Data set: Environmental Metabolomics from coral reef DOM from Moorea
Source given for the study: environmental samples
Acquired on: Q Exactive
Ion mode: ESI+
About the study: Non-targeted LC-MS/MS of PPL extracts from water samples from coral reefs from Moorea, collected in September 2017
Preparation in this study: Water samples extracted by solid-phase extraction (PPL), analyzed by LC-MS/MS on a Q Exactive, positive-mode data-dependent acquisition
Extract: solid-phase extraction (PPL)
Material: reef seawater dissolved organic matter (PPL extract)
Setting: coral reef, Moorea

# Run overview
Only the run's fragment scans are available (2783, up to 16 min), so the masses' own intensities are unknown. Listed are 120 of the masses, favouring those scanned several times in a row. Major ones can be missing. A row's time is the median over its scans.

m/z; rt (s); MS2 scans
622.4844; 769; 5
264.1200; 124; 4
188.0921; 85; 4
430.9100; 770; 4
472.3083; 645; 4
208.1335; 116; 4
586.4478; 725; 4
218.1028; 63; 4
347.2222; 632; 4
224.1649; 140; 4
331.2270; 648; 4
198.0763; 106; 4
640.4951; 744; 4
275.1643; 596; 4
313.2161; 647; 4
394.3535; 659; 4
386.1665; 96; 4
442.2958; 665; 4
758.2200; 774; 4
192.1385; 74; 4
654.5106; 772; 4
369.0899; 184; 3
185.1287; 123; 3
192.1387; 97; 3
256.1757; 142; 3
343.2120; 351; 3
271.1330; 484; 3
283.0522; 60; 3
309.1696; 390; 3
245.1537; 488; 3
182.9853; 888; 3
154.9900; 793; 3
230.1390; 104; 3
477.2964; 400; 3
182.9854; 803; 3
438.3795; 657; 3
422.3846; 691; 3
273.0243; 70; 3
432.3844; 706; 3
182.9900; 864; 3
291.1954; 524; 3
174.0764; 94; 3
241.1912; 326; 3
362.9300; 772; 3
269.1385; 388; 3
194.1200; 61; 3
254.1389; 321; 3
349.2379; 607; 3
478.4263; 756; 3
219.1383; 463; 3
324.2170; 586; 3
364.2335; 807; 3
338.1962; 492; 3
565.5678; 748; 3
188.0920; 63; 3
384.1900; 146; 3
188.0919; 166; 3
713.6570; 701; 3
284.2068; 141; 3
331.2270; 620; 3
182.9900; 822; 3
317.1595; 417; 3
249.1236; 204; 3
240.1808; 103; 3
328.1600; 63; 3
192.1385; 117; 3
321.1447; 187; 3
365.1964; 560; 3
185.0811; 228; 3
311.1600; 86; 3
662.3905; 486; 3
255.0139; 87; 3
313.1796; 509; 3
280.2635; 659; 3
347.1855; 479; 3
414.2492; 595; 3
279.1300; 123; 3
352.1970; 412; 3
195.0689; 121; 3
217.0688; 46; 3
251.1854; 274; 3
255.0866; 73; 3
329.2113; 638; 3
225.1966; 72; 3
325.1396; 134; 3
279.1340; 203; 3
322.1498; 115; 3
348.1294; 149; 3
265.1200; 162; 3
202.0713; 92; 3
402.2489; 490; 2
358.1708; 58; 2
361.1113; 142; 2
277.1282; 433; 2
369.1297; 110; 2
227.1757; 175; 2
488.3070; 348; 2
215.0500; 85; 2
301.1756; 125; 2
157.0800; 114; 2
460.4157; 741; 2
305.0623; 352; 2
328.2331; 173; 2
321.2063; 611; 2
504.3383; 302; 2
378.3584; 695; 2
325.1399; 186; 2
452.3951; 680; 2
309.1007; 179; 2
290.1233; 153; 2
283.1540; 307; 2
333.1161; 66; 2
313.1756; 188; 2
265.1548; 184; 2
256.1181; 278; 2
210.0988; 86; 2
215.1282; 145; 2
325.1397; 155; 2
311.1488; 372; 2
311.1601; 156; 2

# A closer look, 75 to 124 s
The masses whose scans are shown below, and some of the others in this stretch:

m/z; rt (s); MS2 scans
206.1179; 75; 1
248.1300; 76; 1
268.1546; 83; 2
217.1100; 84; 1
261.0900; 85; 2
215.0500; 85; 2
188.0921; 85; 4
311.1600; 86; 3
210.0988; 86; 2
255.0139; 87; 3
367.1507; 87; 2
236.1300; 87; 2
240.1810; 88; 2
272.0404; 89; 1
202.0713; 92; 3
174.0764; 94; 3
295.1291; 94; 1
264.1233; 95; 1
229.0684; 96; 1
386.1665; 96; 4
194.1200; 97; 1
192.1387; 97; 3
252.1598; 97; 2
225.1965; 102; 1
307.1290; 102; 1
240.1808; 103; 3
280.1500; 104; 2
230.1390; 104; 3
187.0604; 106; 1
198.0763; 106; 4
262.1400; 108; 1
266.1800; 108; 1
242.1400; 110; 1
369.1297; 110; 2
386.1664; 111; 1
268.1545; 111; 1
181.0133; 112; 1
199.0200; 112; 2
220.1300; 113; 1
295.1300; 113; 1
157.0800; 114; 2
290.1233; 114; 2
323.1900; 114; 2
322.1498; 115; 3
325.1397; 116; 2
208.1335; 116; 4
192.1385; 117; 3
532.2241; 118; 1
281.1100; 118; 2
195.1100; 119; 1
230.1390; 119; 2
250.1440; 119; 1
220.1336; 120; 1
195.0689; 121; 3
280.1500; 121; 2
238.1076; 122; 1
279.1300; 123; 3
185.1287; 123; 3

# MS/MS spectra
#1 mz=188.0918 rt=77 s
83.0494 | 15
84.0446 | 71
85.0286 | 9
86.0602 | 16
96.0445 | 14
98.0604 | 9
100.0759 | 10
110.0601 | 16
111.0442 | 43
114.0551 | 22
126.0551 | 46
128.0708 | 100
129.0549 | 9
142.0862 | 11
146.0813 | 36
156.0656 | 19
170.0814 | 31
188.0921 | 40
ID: The ion is C8H14NO4+. Confidence 1.00. Class: Organooxygen compounds.
Peak formulas, by exact mass: 83.0494: C5H7O+ | 84.0446: C4H6NO+ | 85.0286: C4H5O2+ | 86.0602: C4H8NO+ | 96.0445: C5H6NO+ | 98.0604: C5H8NO+ | 100.0759: C5H10NO+ | 110.0601: C6H8NO+ | 111.0442: C6H7O2+ | 114.0551: C5H8NO2+ | 126.0551: C6H8NO2+ | 128.0708: C6H10NO2+ | 129.0549: C6H9O3+ | 142.0862: C7H12NO2+ | 146.0813: C6H12NO3+ | 156.0656: C7H10NO3+ | 170.0814: C8H12NO3+ | 188.0921: C8H14NO4+ precursor

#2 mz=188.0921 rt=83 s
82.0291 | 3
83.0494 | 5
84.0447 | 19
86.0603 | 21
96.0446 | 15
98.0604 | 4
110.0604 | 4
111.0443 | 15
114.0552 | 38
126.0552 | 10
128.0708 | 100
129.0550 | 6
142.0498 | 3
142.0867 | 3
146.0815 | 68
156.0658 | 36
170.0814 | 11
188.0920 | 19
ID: The ion is C8H14NO4+. Confidence 1.00. Class: Organooxygen compounds.
Peak formulas, by exact mass: 83.0494: C5H7O+ | 84.0447: C4H6NO+ | 86.0603: C4H8NO+ | 96.0446: C5H6NO+ | 98.0604: C5H8NO+ | 111.0443: C6H7O2+ | 114.0552: C5H8NO2+ | 126.0552: C6H8NO2+ | 128.0708: C6H10NO2+ | 129.0550: C6H9O3+ | 146.0815: C6H12NO3+ | 156.0658: C7H10NO3+ | 170.0814: C8H12NO3+ | 188.0920: C8H14NO4+ precursor

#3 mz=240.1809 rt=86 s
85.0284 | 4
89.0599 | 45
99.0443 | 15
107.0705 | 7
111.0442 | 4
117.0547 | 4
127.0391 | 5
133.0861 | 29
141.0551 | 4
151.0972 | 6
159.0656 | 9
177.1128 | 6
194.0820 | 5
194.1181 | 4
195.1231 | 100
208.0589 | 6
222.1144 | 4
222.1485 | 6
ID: C10H26NO5+; most likely C10H22O5 as [M+NH4]+. No structure assigned. Confidence 0.90. Class: Organooxygen compounds.
Possible structures for C10H22O5 [M+NH4]+ (probability): 3,6,9,12-Tetraoxatetradecan-1-ol, CCOCCOCCOCCOCCO, p=0.43 | other, p=0.57
Peak formulas, by exact mass: 89.0599: C4H9O2+ | 99.0443: C5H7O2+ | 107.0705: C4H11O3+ | 111.0442: C6H7O2+ | 151.0972: C6H15O4+ | 177.1128: C8H17O4+ | 195.1231: C8H19O5+

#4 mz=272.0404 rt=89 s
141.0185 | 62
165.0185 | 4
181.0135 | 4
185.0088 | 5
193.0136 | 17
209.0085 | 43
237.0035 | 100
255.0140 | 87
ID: The ion is C10H10NO8+. Confidence 1.00.
Peak formulas, by exact mass: 141.0185: C6H5O4+ | 185.0088: C7H5O6+ | 193.0136: C9H5O5+ | 209.0085: C9H5O6+ | 255.0140: C10H7O8+

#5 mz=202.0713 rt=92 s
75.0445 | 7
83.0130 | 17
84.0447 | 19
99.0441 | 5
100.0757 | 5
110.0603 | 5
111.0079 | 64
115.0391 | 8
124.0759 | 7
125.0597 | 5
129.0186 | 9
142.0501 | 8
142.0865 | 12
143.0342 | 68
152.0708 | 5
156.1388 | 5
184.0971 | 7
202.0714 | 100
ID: The ion is C8H12NO5+. Confidence 0.91.
Peak formulas, by exact mass: 75.0445: C3H7O2+ | 83.0130: C4H3O2+ | 84.0447: C4H6NO+ | 99.0441: C5H7O2+ | 100.0757: C5H10NO+ | 110.0603: C6H8NO+ | 111.0079: C5H3O3+ | 115.0391: C5H7O3+ | 124.0759: C7H10NO+ | 125.0597: C7H9O2+ | 129.0186: C5H5O4+ | 142.0501: C6H8NO3+ | 143.0342: C6H7O4+ | 202.0714: C8H12NO5+ precursor

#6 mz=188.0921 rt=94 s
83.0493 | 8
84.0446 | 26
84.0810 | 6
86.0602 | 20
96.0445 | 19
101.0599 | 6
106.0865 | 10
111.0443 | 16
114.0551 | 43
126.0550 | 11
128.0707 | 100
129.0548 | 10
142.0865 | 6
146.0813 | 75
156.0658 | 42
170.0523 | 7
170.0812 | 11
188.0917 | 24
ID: The ion is C8H14NO4+. Confidence 1.00. Class: Organooxygen compounds.
Peak formulas, by exact mass: 83.0493: C5H7O+ | 84.0446: C4H6NO+ | 84.0810: C5H10N+ | 86.0602: C4H8NO+ | 96.0445: C5H6NO+ | 101.0599: C5H9O2+ | 106.0865: C4H12NO2+ | 111.0443: C6H7O2+ | 114.0551: C5H8NO2+ | 126.0550: C6H8NO2+ | 128.0707: C6H10NO2+ | 129.0548: C6H9O3+ | 142.0865: C7H12NO2+ | 146.0813: C6H12NO3+ | 156.0658: C7H10NO3+ | 170.0812: C8H12NO3+ | 188.0917: C8H14NO4+ precursor

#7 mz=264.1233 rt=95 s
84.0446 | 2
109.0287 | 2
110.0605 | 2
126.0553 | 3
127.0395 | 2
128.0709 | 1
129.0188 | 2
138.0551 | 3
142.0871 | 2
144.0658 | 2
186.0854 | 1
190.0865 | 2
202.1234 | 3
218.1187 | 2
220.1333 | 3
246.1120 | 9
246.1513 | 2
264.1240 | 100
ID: The ion is C14H18NO4+. Confidence 1.00.
Peak formulas, by exact mass: 84.0446: C4H6NO+ | 109.0287: C6H5O2+ | 110.0605: C6H8NO+ | 126.0553: C6H8NO2+ | 127.0395: C6H7O3+ | 128.0709: C6H10NO2+ | 129.0188: C5H5O4+ | 138.0551: C7H8NO2+ | 142.0871: C7H12NO2+ | 144.0658: C6H10NO3+ | 190.0865: C11H12NO2+ | 202.1234: C13H16NO+ | 218.1187: C13H16NO2+ | 220.1333: C13H18NO2+ | 246.1120: C14H16NO3+ | 264.1240: C14H18NO4+ precursor

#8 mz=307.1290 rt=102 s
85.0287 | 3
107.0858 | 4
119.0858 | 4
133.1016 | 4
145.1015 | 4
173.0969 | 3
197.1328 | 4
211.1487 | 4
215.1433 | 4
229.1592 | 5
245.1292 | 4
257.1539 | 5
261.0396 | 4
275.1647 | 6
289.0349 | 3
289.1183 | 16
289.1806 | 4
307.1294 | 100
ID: Best ion formula, uncertain: C15H19N2O5+. This scan alone may not settle the call. Confidence 0.85.
Peak formulas, by exact mass: 85.0287: C4H5O2+ | 107.0858: C8H11+ | 119.0858: C9H11+ | 133.1016: C10H13+ | 173.0969: C12H13O+ | 245.1292: C14H17N2O2+ | 289.1183: C15H17N2O4+ | 307.1294: C15H19N2O5+ precursor

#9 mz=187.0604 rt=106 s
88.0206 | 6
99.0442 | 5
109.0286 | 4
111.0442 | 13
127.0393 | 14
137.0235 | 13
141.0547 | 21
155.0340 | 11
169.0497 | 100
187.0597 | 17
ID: C8H11O5+; most likely C8H10O5 as [M+H]+. No structure assigned. Confidence 0.96.
Peak formulas, by exact mass: 99.0442: C5H7O2+ | 109.0286: C6H5O2+ | 111.0442: C6H7O2+ | 127.0393: C6H7O3+ | 137.0235: C7H5O3+ | 141.0547: C7H9O3+ | 155.0340: C7H7O4+ | 169.0497: C8H9O4+ | 187.0597: C8H11O5+ precursor

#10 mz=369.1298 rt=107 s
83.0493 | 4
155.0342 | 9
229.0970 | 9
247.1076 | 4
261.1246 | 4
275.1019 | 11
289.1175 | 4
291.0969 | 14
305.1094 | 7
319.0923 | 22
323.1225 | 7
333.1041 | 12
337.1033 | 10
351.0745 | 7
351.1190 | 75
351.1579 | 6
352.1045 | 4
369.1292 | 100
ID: C16H21N2O8+; most likely C16H20N2O8 as [M+H]+. No structure assigned. Confidence 0.82.
Peak formulas, by exact mass: 83.0493: C5H7O+ | 155.0342: C7H7O4+ | 229.0970: C13H13N2O2+ | 247.1076: C13H15N2O3+ | 261.1246: C14H17N2O3+ | 319.0923: C15H15N2O6+ | 337.1033: C15H17N2O7+ | 351.1190: C16H19N2O7+ | 369.1292: C16H21N2O8+ precursor

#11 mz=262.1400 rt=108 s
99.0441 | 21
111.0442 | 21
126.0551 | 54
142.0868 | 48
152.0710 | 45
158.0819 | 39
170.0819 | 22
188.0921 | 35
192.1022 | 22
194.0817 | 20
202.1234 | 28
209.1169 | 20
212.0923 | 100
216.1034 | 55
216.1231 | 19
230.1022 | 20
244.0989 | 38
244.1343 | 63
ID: Low-mass fragments fit 152.0710 C8H10NO2+, 142.0868 C7H12NO2+, 126.0551 C6H8NO2+, 111.0442 C6H7O2+, 99.0441 C5H7O2+. Formula: undetermined. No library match.

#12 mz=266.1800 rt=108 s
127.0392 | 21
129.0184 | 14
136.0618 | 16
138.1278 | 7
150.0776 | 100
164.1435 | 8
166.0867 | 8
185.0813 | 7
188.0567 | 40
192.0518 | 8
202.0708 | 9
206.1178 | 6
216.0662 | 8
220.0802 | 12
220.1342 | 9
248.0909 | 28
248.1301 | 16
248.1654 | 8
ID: Formula: undetermined. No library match.

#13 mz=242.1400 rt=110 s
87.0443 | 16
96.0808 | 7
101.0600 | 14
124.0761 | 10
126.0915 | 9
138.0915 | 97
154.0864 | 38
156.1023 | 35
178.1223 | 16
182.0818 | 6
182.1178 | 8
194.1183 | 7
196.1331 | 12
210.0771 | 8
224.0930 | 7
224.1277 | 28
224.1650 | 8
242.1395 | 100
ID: C12H20NO4+; most likely C12H19NO4 as [M+H]+. No structure assigned. Confidence 0.88.
Peak formulas, by exact mass: 87.0443: C4H7O2+ | 96.0808: C6H10N+ | 101.0600: C5H9O2+ | 124.0761: C7H10NO+ | 126.0915: C7H12NO+ | 138.0915: C8H12NO+ | 154.0864: C8H12NO2+ | 156.1023: C8H14NO2+ | 178.1223: C11H16NO+ | 182.0818: C9H12NO3+ | 182.1178: C10H16NO2+ | 194.1183: C11H16NO2+ | 196.1331: C11H18NO2+ | 224.1277: C12H18NO3+ | 242.1395: C12H20NO4+ precursor

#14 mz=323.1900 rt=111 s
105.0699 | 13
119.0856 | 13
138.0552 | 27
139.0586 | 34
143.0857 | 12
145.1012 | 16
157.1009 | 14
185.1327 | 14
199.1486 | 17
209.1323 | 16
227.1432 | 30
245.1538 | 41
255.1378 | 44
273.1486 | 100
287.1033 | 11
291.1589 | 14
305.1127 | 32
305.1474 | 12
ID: Low-mass fragments fit 157.1009 C12H13+, 143.0857 C11H11+, 119.0856 C9H11+, 105.0699 C8H9+. Formula: undetermined. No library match.

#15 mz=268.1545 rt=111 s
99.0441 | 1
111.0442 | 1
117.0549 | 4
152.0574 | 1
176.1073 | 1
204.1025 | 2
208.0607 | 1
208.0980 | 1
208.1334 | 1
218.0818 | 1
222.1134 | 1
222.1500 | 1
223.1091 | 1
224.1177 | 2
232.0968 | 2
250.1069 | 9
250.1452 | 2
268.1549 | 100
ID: Best ion formula, uncertain: C14H22NO4+.

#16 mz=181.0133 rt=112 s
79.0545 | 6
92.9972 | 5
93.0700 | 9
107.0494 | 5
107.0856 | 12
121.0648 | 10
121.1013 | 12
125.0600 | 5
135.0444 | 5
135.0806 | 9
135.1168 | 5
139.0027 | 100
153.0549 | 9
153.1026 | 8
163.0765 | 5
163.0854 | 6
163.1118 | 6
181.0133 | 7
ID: Best ion formula, uncertain: C8H5O5+. Confidence 0.72.

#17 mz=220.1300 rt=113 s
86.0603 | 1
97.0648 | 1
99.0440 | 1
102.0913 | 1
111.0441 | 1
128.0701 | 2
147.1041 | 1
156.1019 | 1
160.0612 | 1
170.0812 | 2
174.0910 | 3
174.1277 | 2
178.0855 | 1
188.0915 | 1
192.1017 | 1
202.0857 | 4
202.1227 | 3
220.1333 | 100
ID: Low-mass fragments fit 174.0910 C11H12NO+, 156.1019 C8H14NO2+, 111.0441 C6H7O2+, 102.0913 C5H12NO+, 99.0440 C5H7O2+, 97.0648 C6H9O+, 86.0603 C4H8NO+. Formula: undetermined. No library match.

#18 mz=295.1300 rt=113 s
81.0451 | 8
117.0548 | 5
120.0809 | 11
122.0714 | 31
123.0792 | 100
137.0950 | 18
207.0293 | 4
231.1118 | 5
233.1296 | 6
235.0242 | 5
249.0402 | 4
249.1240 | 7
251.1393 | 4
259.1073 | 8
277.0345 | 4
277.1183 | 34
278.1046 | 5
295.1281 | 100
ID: C14H19N2O5+; most likely C14H18N2O5 as [M+H]+. No structure assigned.

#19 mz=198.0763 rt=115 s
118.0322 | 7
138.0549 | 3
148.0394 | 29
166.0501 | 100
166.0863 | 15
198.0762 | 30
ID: C9H12NO4+; most likely C9H11NO4 as [M+H]+. No structure assigned. Confidence 0.96.
Peak formulas, by exact mass: 148.0394: C8H6NO2+ | 166.0501: C8H8NO3+ | 198.0762: C9H12NO4+ precursor

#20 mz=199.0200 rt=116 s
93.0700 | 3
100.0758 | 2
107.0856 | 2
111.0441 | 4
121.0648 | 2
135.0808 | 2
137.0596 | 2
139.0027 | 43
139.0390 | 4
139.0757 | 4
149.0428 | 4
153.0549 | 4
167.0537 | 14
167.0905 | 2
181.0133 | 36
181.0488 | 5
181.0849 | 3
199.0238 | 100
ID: Formula: undetermined. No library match.

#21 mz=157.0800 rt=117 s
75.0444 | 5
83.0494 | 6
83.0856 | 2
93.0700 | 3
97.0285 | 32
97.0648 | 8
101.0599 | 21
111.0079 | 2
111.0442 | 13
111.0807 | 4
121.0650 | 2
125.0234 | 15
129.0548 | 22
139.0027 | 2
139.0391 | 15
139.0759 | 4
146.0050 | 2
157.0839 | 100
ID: Low-mass fragments fit 93.0700 C7H9+, 83.0856 C6H11+. Formula: undetermined. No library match.

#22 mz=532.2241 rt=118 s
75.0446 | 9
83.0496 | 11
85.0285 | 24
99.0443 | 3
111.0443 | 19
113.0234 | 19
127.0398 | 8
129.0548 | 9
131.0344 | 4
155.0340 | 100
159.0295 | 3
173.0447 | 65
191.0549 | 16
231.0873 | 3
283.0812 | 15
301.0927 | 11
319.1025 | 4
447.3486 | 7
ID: C20H38NO15+; most likely C20H34O15 as [M+NH4]+. No structure assigned. Confidence 1.00. Class: Organooxygen compounds.
Peak formulas, by exact mass: 75.0446: C3H7O2+ | 83.0496: C5H7O+ | 85.0285: C4H5O2+ | 111.0443: C6H7O2+ | 113.0234: C5H5O3+ | 127.0398: C6H7O3+ | 129.0548: C6H9O3+ | 131.0344: C5H7O4+ | 155.0340: C7H7O4+ | 173.0447: C7H9O5+ | 191.0549: C7H11O6+ | 283.0812: C13H15O7+

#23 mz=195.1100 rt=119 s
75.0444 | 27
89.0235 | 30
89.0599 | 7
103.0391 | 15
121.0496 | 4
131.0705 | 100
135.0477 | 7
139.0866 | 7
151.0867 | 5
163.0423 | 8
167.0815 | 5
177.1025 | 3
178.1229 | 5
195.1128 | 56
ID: Low-mass fragments fit 139.0866 C7H11N2O+, 89.0599 C4H9O2+, 75.0444 C3H7O2+. Formula: undetermined. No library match.

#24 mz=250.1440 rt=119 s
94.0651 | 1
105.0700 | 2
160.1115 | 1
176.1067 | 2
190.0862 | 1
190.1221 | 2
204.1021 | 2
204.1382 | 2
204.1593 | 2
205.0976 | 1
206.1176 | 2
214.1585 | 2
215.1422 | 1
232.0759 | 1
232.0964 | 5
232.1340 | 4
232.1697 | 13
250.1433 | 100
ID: Best ion formula, uncertain: C14H20NO3+.

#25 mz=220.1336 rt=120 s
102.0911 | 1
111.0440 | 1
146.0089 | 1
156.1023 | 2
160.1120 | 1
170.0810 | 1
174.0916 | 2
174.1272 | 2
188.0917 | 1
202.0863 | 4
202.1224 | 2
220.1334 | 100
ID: The ion is C13H18NO2+. Confidence 1.00.
Peak formulas, by exact mass: 102.0911: C5H12NO+ | 111.0440: C6H7O2+ | 156.1023: C8H14NO2+ | 160.1120: C11H14N+ | 174.0916: C11H12NO+ | 174.1272: C12H16N+ | 202.1224: C13H16NO+ | 220.1334: C13H18NO2+ precursor

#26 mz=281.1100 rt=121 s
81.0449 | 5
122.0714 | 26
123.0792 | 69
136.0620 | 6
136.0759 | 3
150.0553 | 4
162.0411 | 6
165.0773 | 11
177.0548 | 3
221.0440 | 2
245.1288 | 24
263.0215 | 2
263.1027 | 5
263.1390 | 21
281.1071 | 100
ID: Low-mass fragments fit 162.0411 C6H4N5O+, 136.0620 C5H6N5+, 81.0449 C4H5N2+. Formula: undetermined. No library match.

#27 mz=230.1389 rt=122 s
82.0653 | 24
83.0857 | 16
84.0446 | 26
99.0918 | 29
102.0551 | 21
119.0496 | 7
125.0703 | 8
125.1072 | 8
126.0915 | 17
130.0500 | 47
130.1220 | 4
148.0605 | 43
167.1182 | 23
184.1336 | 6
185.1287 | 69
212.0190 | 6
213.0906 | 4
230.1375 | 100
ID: The ion is C11H20NO4+. Confidence 1.00.
Peak formulas, by exact mass: 82.0653: C5H8N+ | 83.0857: C6H11+ | 84.0446: C4H6NO+ | 102.0551: C4H8NO2+ | 119.0496: C8H7O+ | 126.0915: C7H12NO+ | 130.0500: C5H8NO3+ | 130.1220: C7H16NO+ | 148.0605: C5H10NO4+ | 184.1336: C10H18NO2+ | 230.1375: C11H20NO4+ precursor

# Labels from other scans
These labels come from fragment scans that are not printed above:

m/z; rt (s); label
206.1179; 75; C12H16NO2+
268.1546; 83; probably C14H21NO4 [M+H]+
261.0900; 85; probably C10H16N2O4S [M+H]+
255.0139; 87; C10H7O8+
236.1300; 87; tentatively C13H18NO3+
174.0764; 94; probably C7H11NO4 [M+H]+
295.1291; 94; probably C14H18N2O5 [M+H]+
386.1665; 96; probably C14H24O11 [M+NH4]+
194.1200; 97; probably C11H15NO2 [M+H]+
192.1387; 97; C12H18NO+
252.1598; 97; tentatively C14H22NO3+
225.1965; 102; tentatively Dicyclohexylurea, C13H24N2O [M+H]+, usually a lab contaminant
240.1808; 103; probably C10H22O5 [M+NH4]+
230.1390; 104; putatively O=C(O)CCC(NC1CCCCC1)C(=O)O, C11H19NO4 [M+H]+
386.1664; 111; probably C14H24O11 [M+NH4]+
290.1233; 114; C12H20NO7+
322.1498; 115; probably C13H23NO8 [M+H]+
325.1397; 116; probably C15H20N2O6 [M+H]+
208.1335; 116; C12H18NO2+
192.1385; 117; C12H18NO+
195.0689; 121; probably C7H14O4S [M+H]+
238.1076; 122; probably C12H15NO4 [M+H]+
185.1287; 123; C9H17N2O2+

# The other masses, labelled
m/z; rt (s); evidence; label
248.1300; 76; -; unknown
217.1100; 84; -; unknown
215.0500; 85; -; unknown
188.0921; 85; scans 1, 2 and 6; C8H14NO4+
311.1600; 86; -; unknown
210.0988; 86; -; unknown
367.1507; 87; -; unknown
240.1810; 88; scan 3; probably C10H22O5 [M+NH4]+
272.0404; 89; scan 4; C10H10NO8+
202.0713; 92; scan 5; C8H12NO5+
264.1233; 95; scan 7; C14H18NO4+
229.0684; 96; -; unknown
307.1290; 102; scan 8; tentatively C15H19N2O5+
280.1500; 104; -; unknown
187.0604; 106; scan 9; probably C8H10O5 [M+H]+
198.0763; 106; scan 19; probably C9H11NO4 [M+H]+
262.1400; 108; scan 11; unknown
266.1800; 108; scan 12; unknown
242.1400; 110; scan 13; probably C12H19NO4 [M+H]+
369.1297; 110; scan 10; probably C16H20N2O8 [M+H]+
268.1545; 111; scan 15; tentatively C14H22NO4+
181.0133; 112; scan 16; tentatively C8H5O5+
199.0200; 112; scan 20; unknown
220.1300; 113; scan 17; unknown
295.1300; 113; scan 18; probably C14H18N2O5 [M+H]+
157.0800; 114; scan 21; unknown
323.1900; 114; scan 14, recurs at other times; unknown (perhaps background, or a peak's tail)
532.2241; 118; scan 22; probably C20H34O15 [M+NH4]+
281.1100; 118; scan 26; unknown
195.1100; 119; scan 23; unknown
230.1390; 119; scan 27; C11H20NO4+
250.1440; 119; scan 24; tentatively C14H20NO3+
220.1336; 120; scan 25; C13H18NO2+
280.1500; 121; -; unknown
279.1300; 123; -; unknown